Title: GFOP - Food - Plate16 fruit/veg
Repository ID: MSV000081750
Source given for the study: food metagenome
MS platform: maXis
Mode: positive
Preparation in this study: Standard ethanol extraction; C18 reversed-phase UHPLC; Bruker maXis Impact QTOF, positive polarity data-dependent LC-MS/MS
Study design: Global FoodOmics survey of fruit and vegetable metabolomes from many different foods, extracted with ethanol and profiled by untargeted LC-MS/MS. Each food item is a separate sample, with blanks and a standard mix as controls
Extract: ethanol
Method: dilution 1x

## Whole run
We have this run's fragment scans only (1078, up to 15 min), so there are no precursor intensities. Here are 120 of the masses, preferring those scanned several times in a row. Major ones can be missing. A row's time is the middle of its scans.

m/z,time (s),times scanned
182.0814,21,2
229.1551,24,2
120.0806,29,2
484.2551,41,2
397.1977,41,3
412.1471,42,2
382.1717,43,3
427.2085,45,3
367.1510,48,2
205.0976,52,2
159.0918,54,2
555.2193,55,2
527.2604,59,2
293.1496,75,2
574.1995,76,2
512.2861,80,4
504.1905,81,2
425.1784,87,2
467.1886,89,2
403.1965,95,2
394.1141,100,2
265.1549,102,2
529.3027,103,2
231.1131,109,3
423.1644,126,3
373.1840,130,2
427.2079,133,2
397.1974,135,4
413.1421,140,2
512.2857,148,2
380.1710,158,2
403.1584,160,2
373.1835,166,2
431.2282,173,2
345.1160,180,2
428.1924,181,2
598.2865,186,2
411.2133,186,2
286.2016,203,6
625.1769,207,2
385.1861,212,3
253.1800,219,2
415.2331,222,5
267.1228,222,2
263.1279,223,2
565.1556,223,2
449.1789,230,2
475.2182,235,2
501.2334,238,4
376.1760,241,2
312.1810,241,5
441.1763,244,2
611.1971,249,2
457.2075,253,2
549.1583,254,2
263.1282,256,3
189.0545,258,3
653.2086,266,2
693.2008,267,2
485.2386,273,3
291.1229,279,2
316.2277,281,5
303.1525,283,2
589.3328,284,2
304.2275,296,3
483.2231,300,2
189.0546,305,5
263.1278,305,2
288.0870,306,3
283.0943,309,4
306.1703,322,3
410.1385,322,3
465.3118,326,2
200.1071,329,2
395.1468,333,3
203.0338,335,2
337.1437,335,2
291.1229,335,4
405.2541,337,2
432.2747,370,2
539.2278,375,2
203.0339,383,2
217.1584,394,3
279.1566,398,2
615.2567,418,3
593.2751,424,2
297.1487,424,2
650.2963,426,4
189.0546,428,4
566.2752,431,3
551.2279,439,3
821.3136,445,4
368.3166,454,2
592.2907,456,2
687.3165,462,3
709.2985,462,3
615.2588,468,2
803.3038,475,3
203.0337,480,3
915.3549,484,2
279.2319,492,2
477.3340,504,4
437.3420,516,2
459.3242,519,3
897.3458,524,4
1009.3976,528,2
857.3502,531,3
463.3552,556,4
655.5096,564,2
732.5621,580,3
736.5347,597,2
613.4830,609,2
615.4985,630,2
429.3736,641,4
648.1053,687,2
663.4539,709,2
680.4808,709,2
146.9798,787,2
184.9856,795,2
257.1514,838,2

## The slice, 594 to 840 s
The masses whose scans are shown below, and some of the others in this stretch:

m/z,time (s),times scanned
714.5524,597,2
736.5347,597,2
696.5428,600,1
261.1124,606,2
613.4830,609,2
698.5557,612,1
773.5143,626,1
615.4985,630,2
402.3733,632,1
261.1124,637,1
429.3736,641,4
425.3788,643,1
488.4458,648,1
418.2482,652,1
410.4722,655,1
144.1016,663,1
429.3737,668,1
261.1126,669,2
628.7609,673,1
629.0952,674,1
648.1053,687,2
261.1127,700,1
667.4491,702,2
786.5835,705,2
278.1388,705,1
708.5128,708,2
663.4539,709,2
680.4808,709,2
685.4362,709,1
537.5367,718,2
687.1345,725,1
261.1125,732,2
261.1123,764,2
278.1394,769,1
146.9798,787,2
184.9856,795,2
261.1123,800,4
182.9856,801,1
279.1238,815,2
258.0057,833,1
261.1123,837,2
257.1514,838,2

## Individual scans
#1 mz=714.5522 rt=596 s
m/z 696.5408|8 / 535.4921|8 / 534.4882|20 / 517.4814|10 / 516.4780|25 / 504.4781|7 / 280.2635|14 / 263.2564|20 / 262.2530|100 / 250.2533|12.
Precursor loses C6H12O6 to 534.4882. A weak lead: HexCer 34:2;O3, C40H75NO9, [M+H]+. Estimated probability 0.53.

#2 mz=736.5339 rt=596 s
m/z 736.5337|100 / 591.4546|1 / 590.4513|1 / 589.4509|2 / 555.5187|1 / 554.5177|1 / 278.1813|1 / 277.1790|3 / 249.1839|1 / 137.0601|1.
Elutes with scan 1, and the two masses fit one molecule, C40H75NO9, as [M+H]+ there and [M+Na]+ here. A weak lead: HexCer 34:2;O3, C40H75NO9, [M+Na]+. Another ion of the same compound would help confirm this. Estimated probability 0.92.

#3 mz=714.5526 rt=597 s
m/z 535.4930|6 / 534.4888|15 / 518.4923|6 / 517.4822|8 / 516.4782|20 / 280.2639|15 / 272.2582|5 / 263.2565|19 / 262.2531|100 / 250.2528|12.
Precursor loses C6H12O6 to 534.4888. A weak lead: HexCer 34:2;O3, C40H75NO9, [M+H]+. Estimated probability 0.53.

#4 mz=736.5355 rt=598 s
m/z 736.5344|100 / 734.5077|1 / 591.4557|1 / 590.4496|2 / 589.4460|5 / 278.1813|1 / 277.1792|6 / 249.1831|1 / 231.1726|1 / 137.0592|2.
Appears at about the same time as scan 1, and the two masses fit one molecule, C40H75NO9, as [M+H]+ there and [M+Na]+ here. A weak lead: HexCer 34:2;O3, C40H75NO9, [M+Na]+. Another ion of the same compound would help confirm this. Estimated probability 0.90.

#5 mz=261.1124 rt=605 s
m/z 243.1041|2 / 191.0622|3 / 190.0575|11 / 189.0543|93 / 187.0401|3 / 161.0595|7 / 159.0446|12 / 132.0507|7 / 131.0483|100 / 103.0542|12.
Ion C15H17O4+, likely [M+H]+ of C15H16O4; structure open. Estimated probability 0.74. Class: Coumarins and derivatives.
Chance of each structure:
Meranzin, COc1ccc2ccc(=O)oc2c1CC(O)C(C)(C)O as [M+H-H2O]+, p=0.13
Isomeranzin, COc1ccc2ccc(=O)oc2c1CC(=O)C(C)C as [M+H]+, p=0.09
Meranzin, COc1ccc2ccc(=O)oc2c1CC1OC1(C)C as [M+H]+, p=0.08
something else, p=0.70

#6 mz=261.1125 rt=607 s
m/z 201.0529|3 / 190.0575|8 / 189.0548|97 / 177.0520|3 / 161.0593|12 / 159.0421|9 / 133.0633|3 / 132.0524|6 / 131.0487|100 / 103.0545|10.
Ion C15H17O4+, likely [M+H]+ of C15H16O4; structure open. Estimated probability 0.74. Class: Coumarins and derivatives.
Chance of each structure:
Meranzin, COc1ccc2ccc(=O)oc2c1CC(O)C(C)(C)O as [M+H-H2O]+, p=0.13
Isomeranzin, COc1ccc2ccc(=O)oc2c1CC(=O)C(C)C as [M+H]+, p=0.09
Meranzin, COc1ccc2ccc(=O)oc2c1CC1OC1(C)C as [M+H]+, p=0.08
something else, p=0.70

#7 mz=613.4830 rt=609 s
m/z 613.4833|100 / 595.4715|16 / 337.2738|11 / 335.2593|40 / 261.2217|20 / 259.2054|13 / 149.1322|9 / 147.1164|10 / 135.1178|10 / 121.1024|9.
Precursor loses H2O to 595.4715. The ion is C39H65O5+. Estimated probability 1.00. Class: Glycerolipids.

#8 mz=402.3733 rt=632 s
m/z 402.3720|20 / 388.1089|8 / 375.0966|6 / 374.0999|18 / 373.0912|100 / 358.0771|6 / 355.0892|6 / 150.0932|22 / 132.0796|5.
Best ion formula, uncertain: C27H48NO+. This scan alone may not settle the call. Some main peaks are unassigned, so the spectrum may be mixed.

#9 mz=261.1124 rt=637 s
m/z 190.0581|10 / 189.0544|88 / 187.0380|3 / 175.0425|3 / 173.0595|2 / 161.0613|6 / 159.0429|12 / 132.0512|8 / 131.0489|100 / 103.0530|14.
Ion C15H17O4+, likely [M+H]+ of C15H16O4; structure open. Estimated probability 0.74. Class: Coumarins and derivatives.
Chance of each structure:
Meranzin, COc1ccc2ccc(=O)oc2c1CC(O)C(C)(C)O as [M+H-H2O]+, p=0.13
Isomeranzin, COc1ccc2ccc(=O)oc2c1CC(=O)C(C)C as [M+H]+, p=0.09
Meranzin, COc1ccc2ccc(=O)oc2c1CC1OC1(C)C as [M+H]+, p=0.08
something else, p=0.70

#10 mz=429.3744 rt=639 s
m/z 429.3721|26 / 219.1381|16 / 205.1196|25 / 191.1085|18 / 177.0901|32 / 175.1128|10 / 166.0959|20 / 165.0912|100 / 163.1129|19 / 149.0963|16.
Best ion formula, uncertain: C29H49O2+. Estimated probability 0.89. Class: Prenol lipids. This scan alone may not settle the call.

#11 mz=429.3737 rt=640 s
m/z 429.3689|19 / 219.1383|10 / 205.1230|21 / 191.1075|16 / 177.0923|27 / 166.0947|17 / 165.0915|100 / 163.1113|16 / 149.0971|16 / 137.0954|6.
The ion is C29H49O2+. This scan alone may not settle the call. Estimated probability 0.94.

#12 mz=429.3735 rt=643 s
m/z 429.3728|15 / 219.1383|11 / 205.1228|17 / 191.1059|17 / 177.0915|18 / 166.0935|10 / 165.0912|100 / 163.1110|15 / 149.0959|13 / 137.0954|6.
Assigned ions: 205.1228 C13H17O2+, 191.1059 C12H15O2+, 177.0915 C11H13O2+, 165.0912 C10H13O2+, 163.1110 C11H15O+, 149.0959 C10H13O+. Ion C29H49O2+, likely [M+H]+ of C29H48O2; structure open. Estimated probability 0.73.

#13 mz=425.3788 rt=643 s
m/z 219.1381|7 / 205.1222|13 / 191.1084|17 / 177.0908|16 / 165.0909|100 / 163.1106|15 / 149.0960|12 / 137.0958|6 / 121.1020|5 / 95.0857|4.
Fragments with one fitting formula: 149.0960 C10H13O+, 137.0958 C9H13O+.

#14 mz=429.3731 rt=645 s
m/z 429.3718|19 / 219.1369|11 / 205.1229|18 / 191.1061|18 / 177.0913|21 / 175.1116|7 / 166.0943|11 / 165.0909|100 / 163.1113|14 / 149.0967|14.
Ion C29H49O2+, likely [M+H]+ of C29H48O2; structure open. Estimated probability 0.73. Class: Prenol lipids.

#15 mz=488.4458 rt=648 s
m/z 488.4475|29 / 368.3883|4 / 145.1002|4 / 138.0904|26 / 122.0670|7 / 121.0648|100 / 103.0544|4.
Tentatively N-Tetracosanoyltyramine, CCCCCCCCCCCCCCCCCCCCCCCC(=O)NCCc1ccc(O)cc1 or a related isomer (C32H57NO2, [M+H]+). Estimated probability 0.68. Class: Phenols.

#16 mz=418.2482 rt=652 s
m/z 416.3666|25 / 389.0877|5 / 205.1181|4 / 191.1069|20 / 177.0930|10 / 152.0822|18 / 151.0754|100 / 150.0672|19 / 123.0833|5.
Fragments with one fitting formula: 151.0754 C9H11O2+. Candidate ion formulas, none certain: C26H32N3O2+ 0.14.

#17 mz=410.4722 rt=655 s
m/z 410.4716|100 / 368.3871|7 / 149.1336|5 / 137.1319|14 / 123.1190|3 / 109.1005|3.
The ion is C28H60N+.

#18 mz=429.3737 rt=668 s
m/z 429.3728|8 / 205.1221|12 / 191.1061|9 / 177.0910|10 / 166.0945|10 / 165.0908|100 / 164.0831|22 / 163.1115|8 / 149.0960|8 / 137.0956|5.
Peaks explained: 205.1221 C13H17O2+, 191.1061 C12H15O2+, 177.0910 C11H13O2+, 165.0908 C10H13O2+, 163.1115 C11H15O+, 149.0960 C10H13O+. Ion C29H49O2+, likely [M+H]+ of C29H48O2; structure open. Estimated probability 0.74. Class: Prenol lipids.

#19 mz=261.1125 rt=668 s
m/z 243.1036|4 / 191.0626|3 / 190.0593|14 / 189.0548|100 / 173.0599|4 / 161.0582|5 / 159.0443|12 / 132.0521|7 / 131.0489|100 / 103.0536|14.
Fragment formulas: 189.0548 C11H9O3+, 131.0489 C9H7O+, 103.0536 C8H7+. Ion C15H17O4+, likely [M+H]+ of C15H16O4; structure open. Estimated probability 0.74.
Chance of each structure:
Meranzin, COc1ccc2ccc(=O)oc2c1CC(O)C(C)(C)O as [M+H-H2O]+, p=0.13
Isomeranzin, COc1ccc2ccc(=O)oc2c1CC(=O)C(C)C as [M+H]+, p=0.09
Meranzin, COc1ccc2ccc(=O)oc2c1CC1OC1(C)C as [M+H]+, p=0.08
something else, p=0.70

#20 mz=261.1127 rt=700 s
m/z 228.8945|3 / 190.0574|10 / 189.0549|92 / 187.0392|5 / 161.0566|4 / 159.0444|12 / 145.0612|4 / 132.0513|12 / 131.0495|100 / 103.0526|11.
Ion C15H17O4+, likely [M+H]+ of C15H16O4; structure open. Estimated probability 0.74. Class: Coumarins and derivatives.
Chance of each structure:
Meranzin, COc1ccc2ccc(=O)oc2c1CC(O)C(C)(C)O as [M+H-H2O]+, p=0.13
Isomeranzin, COc1ccc2ccc(=O)oc2c1CC(=O)C(C)C as [M+H]+, p=0.09
Meranzin, COc1ccc2ccc(=O)oc2c1CC1OC1(C)C as [M+H]+, p=0.08
something else, p=0.70

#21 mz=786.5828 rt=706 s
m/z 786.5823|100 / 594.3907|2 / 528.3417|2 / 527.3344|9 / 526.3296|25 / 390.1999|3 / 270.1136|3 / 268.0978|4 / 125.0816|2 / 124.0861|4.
Fragments with one fitting formula: 125.0816 C5H9N4+, 124.0861 C6H10N3+.

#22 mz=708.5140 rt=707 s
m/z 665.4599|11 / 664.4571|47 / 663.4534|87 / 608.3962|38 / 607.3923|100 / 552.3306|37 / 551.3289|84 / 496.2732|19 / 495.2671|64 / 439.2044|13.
Precursor loses C2H7N to 663.4534. Candidate ion formulas, none certain: C51H66NO+ 0.21.

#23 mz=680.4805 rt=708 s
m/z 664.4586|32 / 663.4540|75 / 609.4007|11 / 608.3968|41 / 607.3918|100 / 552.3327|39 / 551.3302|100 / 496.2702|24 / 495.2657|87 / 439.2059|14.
Precursor loses NH3 to 663.4540. Likely Tris(2,4-di-tert-butylphenyl)phosphate, CC(C)(C)c1ccc(OP(=O)(Oc2ccc(C(C)(C)C)cc2C(C)(C)C)Oc2ccc(C(C)(C)C)cc2C(C)(C)C)c(C(C)(C)C)c1 (C42H63O4P, [M+NH4]+). Estimated probability 0.80. Class: Organic phosphoric acids and derivatives.
Chance of each structure for C42H63O4P [M+NH4]+:
Tris(2,4-di-tert-butylphenyl)phosphate, CC(C)(C)c1ccc(OP(=O)(Oc2ccc(C(C)(C)C)cc2C(C)(C)C)Oc2ccc(C(C)(C)C)cc2C(C)(C)C)c(C(C)(C)C)c1, p=0.80
something else, p=0.20

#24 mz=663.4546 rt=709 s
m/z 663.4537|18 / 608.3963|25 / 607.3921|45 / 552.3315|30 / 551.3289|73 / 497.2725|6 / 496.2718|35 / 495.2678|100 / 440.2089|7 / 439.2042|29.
Appears at about the same time as scan 23, and the two masses fit one molecule, C42H63O4P, as [M+NH4]+ there and [M+H]+ here. [M+H]+ of Tris(2,4-di-tert-butylphenyl)phosphate (C42H63O4P); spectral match. CC(C)(C)c1ccc(OP(=O)(Oc2ccc(C(C)(C)C)cc2C(C)(C)C)Oc2ccc(C(C)(C)C)cc2C(C)(C)C)c(C(C)(C)C)c1. Belongs to Organic acids and derivatives / Organic phosphoric acids and derivatives.

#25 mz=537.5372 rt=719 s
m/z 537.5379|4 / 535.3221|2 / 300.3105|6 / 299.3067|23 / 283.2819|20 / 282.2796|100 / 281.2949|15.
Assigned ions: 282.2796 C18H36NO+, 281.2949 C18H37N2+. Tentatively N-[2-(hexadecanoylamino)ethyl]hexadecanamide, CCCCCCCCCCCCCCCC(=O)NCCNC(=O)CCCCCCCCCCCCCCC or a related isomer (C34H68N2O2, [M+H]+). Estimated probability 0.68. Class: Fatty Acyls.

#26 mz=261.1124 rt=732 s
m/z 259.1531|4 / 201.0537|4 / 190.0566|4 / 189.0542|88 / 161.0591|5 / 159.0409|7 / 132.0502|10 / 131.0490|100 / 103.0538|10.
Assigned product ions: 189.0542 C11H9O3+, 161.0591 C10H9O2+, 131.0490 C9H7O+, 103.0538 C8H7+. Ion C15H17O4+, likely [M+H]+ of C15H16O4; structure open. Estimated probability 0.74. Class: Coumarins and derivatives.
Chance of each structure:
Meranzin, COc1ccc2ccc(=O)oc2c1CC(O)C(C)(C)O as [M+H-H2O]+, p=0.13
Isomeranzin, COc1ccc2ccc(=O)oc2c1CC(=O)C(C)C as [M+H]+, p=0.09
Meranzin, COc1ccc2ccc(=O)oc2c1CC1OC1(C)C as [M+H]+, p=0.08
something else, p=0.70

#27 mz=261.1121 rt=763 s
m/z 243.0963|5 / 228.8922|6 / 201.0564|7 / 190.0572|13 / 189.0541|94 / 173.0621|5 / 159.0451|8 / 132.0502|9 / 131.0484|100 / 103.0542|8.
Ion C15H17O4+, likely [M+H]+ of C15H16O4; structure open. Estimated probability 0.74.
Chance of each structure:
Meranzin, COc1ccc2ccc(=O)oc2c1CC(O)C(C)(C)O as [M+H-H2O]+, p=0.13
Isomeranzin, COc1ccc2ccc(=O)oc2c1CC(=O)C(C)C as [M+H]+, p=0.09
Meranzin, COc1ccc2ccc(=O)oc2c1CC1OC1(C)C as [M+H]+, p=0.08
something else, p=0.70

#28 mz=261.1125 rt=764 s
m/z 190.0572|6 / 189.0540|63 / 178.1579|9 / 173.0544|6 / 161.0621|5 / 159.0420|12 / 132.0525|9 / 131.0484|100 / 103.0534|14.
Ion C15H17O4+, likely [M+H]+ of C15H16O4; structure open. Estimated probability 0.74. Class: Coumarins and derivatives.
Chance of each structure:
Meranzin, COc1ccc2ccc(=O)oc2c1CC(O)C(C)(C)O as [M+H-H2O]+, p=0.13
Isomeranzin, COc1ccc2ccc(=O)oc2c1CC(=O)C(C)C as [M+H]+, p=0.09
Meranzin, COc1ccc2ccc(=O)oc2c1CC1OC1(C)C as [M+H]+, p=0.08
something else, p=0.70

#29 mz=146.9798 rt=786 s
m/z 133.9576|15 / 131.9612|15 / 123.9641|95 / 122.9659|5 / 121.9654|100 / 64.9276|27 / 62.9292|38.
Likely inorganic or metal-containing ion. Estimated probability 0.80.

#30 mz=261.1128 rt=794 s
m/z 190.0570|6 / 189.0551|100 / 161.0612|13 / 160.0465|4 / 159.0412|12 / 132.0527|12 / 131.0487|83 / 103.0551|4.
Ion C15H17O4+, likely [M+H]+ of C15H16O4; structure open. Estimated probability 0.74. Class: Coumarins and derivatives.
Chance of each structure:
Meranzin, COc1ccc2ccc(=O)oc2c1CC(O)C(C)(C)O as [M+H-H2O]+, p=0.13
Isomeranzin, COc1ccc2ccc(=O)oc2c1CC(=O)C(C)C as [M+H]+, p=0.09
Meranzin, COc1ccc2ccc(=O)oc2c1CC1OC1(C)C as [M+H]+, p=0.08
something else, p=0.70

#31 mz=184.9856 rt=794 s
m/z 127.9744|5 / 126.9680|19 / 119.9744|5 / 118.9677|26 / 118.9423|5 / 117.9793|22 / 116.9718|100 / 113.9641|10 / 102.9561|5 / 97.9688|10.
Likely inorganic or metal-containing ion. Estimated probability 0.80.

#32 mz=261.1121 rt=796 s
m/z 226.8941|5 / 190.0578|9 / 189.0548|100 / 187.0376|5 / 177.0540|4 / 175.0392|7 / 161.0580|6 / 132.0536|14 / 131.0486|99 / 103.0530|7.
Ion C15H17O4+, likely [M+H]+ of C15H16O4; structure open. Estimated probability 0.73. Class: Coumarins and derivatives.
Chance of each structure:
Meranzin, COc1ccc2ccc(=O)oc2c1CC(O)C(C)(C)O as [M+H-H2O]+, p=0.13
Isomeranzin, COc1ccc2ccc(=O)oc2c1CC(=O)C(C)C as [M+H]+, p=0.09
Meranzin, COc1ccc2ccc(=O)oc2c1CC1OC1(C)C as [M+H]+, p=0.08
something else, p=0.70

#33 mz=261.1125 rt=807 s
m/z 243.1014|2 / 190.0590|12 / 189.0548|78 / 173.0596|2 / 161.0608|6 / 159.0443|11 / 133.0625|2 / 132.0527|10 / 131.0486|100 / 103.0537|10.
Assigned product ions: 189.0548 C11H9O3+, 159.0443 C10H7O2+, 131.0486 C9H7O+, 103.0537 C8H7+. Ion C15H17O4+, likely [M+H]+ of C15H16O4; structure open. Estimated probability 0.74. Class: Coumarins and derivatives.
Chance of each structure:
Meranzin, COc1ccc2ccc(=O)oc2c1CC(O)C(C)(C)O as [M+H-H2O]+, p=0.13
Isomeranzin, COc1ccc2ccc(=O)oc2c1CC(=O)C(C)C as [M+H]+, p=0.09
Meranzin, COc1ccc2ccc(=O)oc2c1CC1OC1(C)C as [M+H]+, p=0.08
something else, p=0.70

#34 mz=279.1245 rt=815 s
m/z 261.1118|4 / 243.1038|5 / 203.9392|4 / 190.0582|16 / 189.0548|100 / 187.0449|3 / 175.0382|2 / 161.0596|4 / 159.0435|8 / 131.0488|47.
Fragment formulas: 189.0548 C11H9O3+, 159.0435 C10H7O2+, 131.0488 C9H7O+. Likely Meranzin, COc1ccc2ccc(=O)oc2c1CC(O)C(C)(C)O (C15H18O5, [M+H]+). Estimated probability 0.85. Class: Coumarins and derivatives.
Chance of each structure for C15H18O5 [M+H]+:
Meranzin, COc1ccc2ccc(=O)oc2c1CC(O)C(C)(C)O, p=0.85
something else, p=0.15

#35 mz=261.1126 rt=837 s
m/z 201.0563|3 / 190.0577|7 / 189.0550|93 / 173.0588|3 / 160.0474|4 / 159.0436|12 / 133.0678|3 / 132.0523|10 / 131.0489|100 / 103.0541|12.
Peaks explained: 189.0550 C11H9O3+, 159.0436 C10H7O2+, 131.0489 C9H7O+. Ion C15H17O4+, likely [M+H]+ of C15H16O4; structure open. Estimated probability 0.74. Class: Coumarins and derivatives.
Chance of each structure:
Meranzin, COc1ccc2ccc(=O)oc2c1CC(O)C(C)(C)O as [M+H-H2O]+, p=0.13
Isomeranzin, COc1ccc2ccc(=O)oc2c1CC(=O)C(C)C as [M+H]+, p=0.09
Meranzin, COc1ccc2ccc(=O)oc2c1CC1OC1(C)C as [M+H]+, p=0.08
something else, p=0.70

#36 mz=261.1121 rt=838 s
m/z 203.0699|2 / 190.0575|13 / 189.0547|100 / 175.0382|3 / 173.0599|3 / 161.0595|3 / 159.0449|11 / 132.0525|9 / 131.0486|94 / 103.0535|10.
Assigned product ions: 189.0547 C11H9O3+, 131.0486 C9H7O+, 103.0535 C8H7+. Ion C15H17O4+, likely [M+H]+ of C15H16O4; structure open. Estimated probability 0.74. Class: Coumarins and derivatives.
Chance of each structure:
Meranzin, COc1ccc2ccc(=O)oc2c1CC(O)C(C)(C)O as [M+H-H2O]+, p=0.13
Isomeranzin, COc1ccc2ccc(=O)oc2c1CC(=O)C(C)C as [M+H]+, p=0.09
Meranzin, COc1ccc2ccc(=O)oc2c1CC1OC1(C)C as [M+H]+, p=0.08
something else, p=0.70

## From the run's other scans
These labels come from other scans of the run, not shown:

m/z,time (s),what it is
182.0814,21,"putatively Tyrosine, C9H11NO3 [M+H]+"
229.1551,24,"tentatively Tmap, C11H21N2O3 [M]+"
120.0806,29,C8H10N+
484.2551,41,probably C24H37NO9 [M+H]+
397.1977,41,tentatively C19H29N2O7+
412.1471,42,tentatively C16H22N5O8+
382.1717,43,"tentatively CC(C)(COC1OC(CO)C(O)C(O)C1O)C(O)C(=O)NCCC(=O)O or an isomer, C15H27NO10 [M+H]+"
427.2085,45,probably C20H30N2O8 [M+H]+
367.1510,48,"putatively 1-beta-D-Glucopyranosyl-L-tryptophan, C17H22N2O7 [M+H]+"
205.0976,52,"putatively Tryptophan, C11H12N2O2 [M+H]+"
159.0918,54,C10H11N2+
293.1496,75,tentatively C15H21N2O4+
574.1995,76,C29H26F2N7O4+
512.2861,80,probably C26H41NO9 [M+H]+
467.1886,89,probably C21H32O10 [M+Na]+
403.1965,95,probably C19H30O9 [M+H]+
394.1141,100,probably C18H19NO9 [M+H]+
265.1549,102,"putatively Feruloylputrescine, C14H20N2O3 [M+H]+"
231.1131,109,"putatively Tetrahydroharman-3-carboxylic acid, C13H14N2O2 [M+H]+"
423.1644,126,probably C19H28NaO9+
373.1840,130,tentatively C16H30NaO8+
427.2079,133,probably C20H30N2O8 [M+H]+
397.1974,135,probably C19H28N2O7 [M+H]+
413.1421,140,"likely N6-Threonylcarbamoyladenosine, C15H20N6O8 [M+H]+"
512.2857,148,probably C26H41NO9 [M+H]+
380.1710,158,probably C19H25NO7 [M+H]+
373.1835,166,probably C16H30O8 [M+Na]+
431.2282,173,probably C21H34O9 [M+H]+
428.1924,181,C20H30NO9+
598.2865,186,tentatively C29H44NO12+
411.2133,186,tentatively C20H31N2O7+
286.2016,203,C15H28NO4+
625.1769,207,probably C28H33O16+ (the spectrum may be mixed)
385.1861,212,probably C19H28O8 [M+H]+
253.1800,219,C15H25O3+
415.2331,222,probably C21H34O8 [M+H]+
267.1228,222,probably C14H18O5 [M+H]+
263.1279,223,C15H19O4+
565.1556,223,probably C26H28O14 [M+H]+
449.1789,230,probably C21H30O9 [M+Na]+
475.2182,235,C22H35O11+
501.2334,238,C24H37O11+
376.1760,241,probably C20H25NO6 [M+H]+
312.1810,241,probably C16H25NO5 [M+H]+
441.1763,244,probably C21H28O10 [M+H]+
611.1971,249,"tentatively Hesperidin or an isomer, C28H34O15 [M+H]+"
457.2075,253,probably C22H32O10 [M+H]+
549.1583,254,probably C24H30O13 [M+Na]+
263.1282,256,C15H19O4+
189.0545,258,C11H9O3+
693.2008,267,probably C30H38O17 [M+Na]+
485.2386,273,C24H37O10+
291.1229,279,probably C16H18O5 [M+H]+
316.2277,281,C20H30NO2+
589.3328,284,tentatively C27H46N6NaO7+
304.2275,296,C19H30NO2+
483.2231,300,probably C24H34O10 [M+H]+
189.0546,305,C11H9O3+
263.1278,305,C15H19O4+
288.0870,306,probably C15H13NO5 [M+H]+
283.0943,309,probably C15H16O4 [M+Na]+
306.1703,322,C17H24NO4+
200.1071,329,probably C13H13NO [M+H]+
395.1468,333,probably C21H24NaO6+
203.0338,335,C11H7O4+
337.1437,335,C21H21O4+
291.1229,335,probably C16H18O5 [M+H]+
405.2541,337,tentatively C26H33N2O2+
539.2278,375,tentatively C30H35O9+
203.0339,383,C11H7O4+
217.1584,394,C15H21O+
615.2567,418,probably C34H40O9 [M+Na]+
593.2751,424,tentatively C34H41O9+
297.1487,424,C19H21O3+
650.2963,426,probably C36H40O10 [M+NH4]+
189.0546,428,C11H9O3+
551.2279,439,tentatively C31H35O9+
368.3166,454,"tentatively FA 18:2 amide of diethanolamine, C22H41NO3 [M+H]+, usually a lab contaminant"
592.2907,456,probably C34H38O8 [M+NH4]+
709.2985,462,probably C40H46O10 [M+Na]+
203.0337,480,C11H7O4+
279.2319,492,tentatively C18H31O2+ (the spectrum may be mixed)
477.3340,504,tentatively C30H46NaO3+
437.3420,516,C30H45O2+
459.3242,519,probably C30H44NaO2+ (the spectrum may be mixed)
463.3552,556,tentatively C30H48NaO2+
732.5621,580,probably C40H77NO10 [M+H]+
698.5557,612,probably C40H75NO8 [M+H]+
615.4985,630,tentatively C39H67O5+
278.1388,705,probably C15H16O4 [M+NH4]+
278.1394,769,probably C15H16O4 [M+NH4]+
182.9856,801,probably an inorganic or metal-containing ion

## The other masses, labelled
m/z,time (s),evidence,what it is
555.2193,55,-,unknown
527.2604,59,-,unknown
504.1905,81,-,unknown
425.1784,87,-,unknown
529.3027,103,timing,probably [2M+H]+ of the molecule that gives 265.1549 (putatively Feruloylputrescine)
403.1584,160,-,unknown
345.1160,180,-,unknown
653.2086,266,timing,probably [M+H-H2O]+ of the molecule that gives 693.2008 (C30H38O17)
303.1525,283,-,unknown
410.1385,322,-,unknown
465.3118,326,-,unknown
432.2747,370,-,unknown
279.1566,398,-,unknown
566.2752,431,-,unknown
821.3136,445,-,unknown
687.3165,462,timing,probably [M+H]+ of the molecule that gives 709.2985 (C40H46O10)
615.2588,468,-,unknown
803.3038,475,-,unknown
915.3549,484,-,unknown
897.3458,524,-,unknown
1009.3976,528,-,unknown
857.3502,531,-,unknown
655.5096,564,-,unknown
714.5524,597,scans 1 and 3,"tentatively HexCer 34:2;O3, C40H75NO9 [M+H]+"
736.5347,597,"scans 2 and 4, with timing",probably [M+Na]+ of the molecule that gives 714.5524 (tentatively HexCer 34:2;O3)
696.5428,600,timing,probably [M+H-H2O]+ of the molecule that gives 714.5524 (tentatively HexCer 34:2;O3)
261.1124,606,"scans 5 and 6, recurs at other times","probably C15H16O4 [M+H]+ (perhaps background, or a peak's tail)"
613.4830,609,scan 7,C39H65O5+
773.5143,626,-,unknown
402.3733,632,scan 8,tentatively C27H48NO+ (the spectrum may be mixed)
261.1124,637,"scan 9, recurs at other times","probably C15H16O4 [M+H]+ (perhaps background, or a peak's tail)"
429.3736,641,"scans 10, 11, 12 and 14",probably C29H48O2 [M+H]+
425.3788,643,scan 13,unknown
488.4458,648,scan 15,"tentatively N-Tetracosanoyltyramine or an isomer, C32H57NO2 [M+H]+"
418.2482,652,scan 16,unknown
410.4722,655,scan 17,probably C28H60N+
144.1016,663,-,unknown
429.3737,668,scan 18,probably C29H48O2 [M+H]+
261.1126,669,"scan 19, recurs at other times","probably C15H16O4 [M+H]+ (perhaps background, or a peak's tail)"
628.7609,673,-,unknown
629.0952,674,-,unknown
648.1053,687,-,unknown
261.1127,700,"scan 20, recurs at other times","probably C15H16O4 [M+H]+ (perhaps background, or a peak's tail)"
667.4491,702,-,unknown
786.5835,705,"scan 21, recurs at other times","unknown (perhaps background, or a peak's tail)"
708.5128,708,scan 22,unknown
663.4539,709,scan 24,"putatively Tris(2,4-di-tert-butylphenyl)phosphate, C42H63O4P [M+H]+, usually a lab contaminant"
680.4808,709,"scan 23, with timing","probably [M+NH4]+ of the molecule that gives 663.4539 (putatively Tris(2,4-di-tert-butylphenyl)phosphate), usually a lab contaminant"
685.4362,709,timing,"probably [M+Na]+ of the molecule that gives 663.4539 (putatively Tris(2,4-di-tert-butylphenyl)phosphate), usually a lab contaminant"
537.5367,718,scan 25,"tentatively N-[2-(hexadecanoylamino)ethyl]hexadecanamide or an isomer, C34H68N2O2 [M+H]+, usually a lab contaminant"
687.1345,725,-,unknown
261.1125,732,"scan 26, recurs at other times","probably C15H16O4 [M+H]+ (perhaps background, or a peak's tail)"
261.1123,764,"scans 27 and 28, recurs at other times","probably C15H16O4 [M+H]+ (perhaps background, or a peak's tail)"
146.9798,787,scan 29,probably an inorganic or metal-containing ion
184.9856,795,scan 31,probably an inorganic or metal-containing ion
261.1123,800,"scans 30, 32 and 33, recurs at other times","probably C15H16O4 [M+H]+ (perhaps background, or a peak's tail)"
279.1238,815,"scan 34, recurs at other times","likely Meranzin, C15H18O5 [M+H]+ (perhaps background, or a peak's tail)"
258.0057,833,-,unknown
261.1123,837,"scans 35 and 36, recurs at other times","probably C15H16O4 [M+H]+ (perhaps background, or a peak's tail)"
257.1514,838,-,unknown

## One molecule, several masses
- At 102 s, 2 masses probably come from one molecule, putatively Feruloylputrescine (C14H20N2O3): 265.1549 [M+H]+ and 529.3027 [2M+H]+.
- At 267 s, 2 masses probably come from one molecule, C30H38O17: 693.2008 [M+Na]+ and 653.2086 [M+H-H2O]+.
- At 462 s, 2 masses probably come from one molecule, C40H46O10: 709.2985 [M+Na]+ and 687.3165 [M+H]+.
- At 597 s, 3 masses probably come from one molecule, tentatively HexCer 34:2;O3 (C40H75NO9): 714.5524 [M+H]+, 736.5347 [M+Na]+ and 696.5428 [M+H-H2O]+.
- At 709 s, 3 masses probably come from one molecule, putatively Tris(2,4-di-tert-butylphenyl)phosphate (C42H63O4P), usually a lab contaminant: 663.4539 [M+H]+, 685.4362 [M+Na]+ and 680.4808 [M+NH4]+.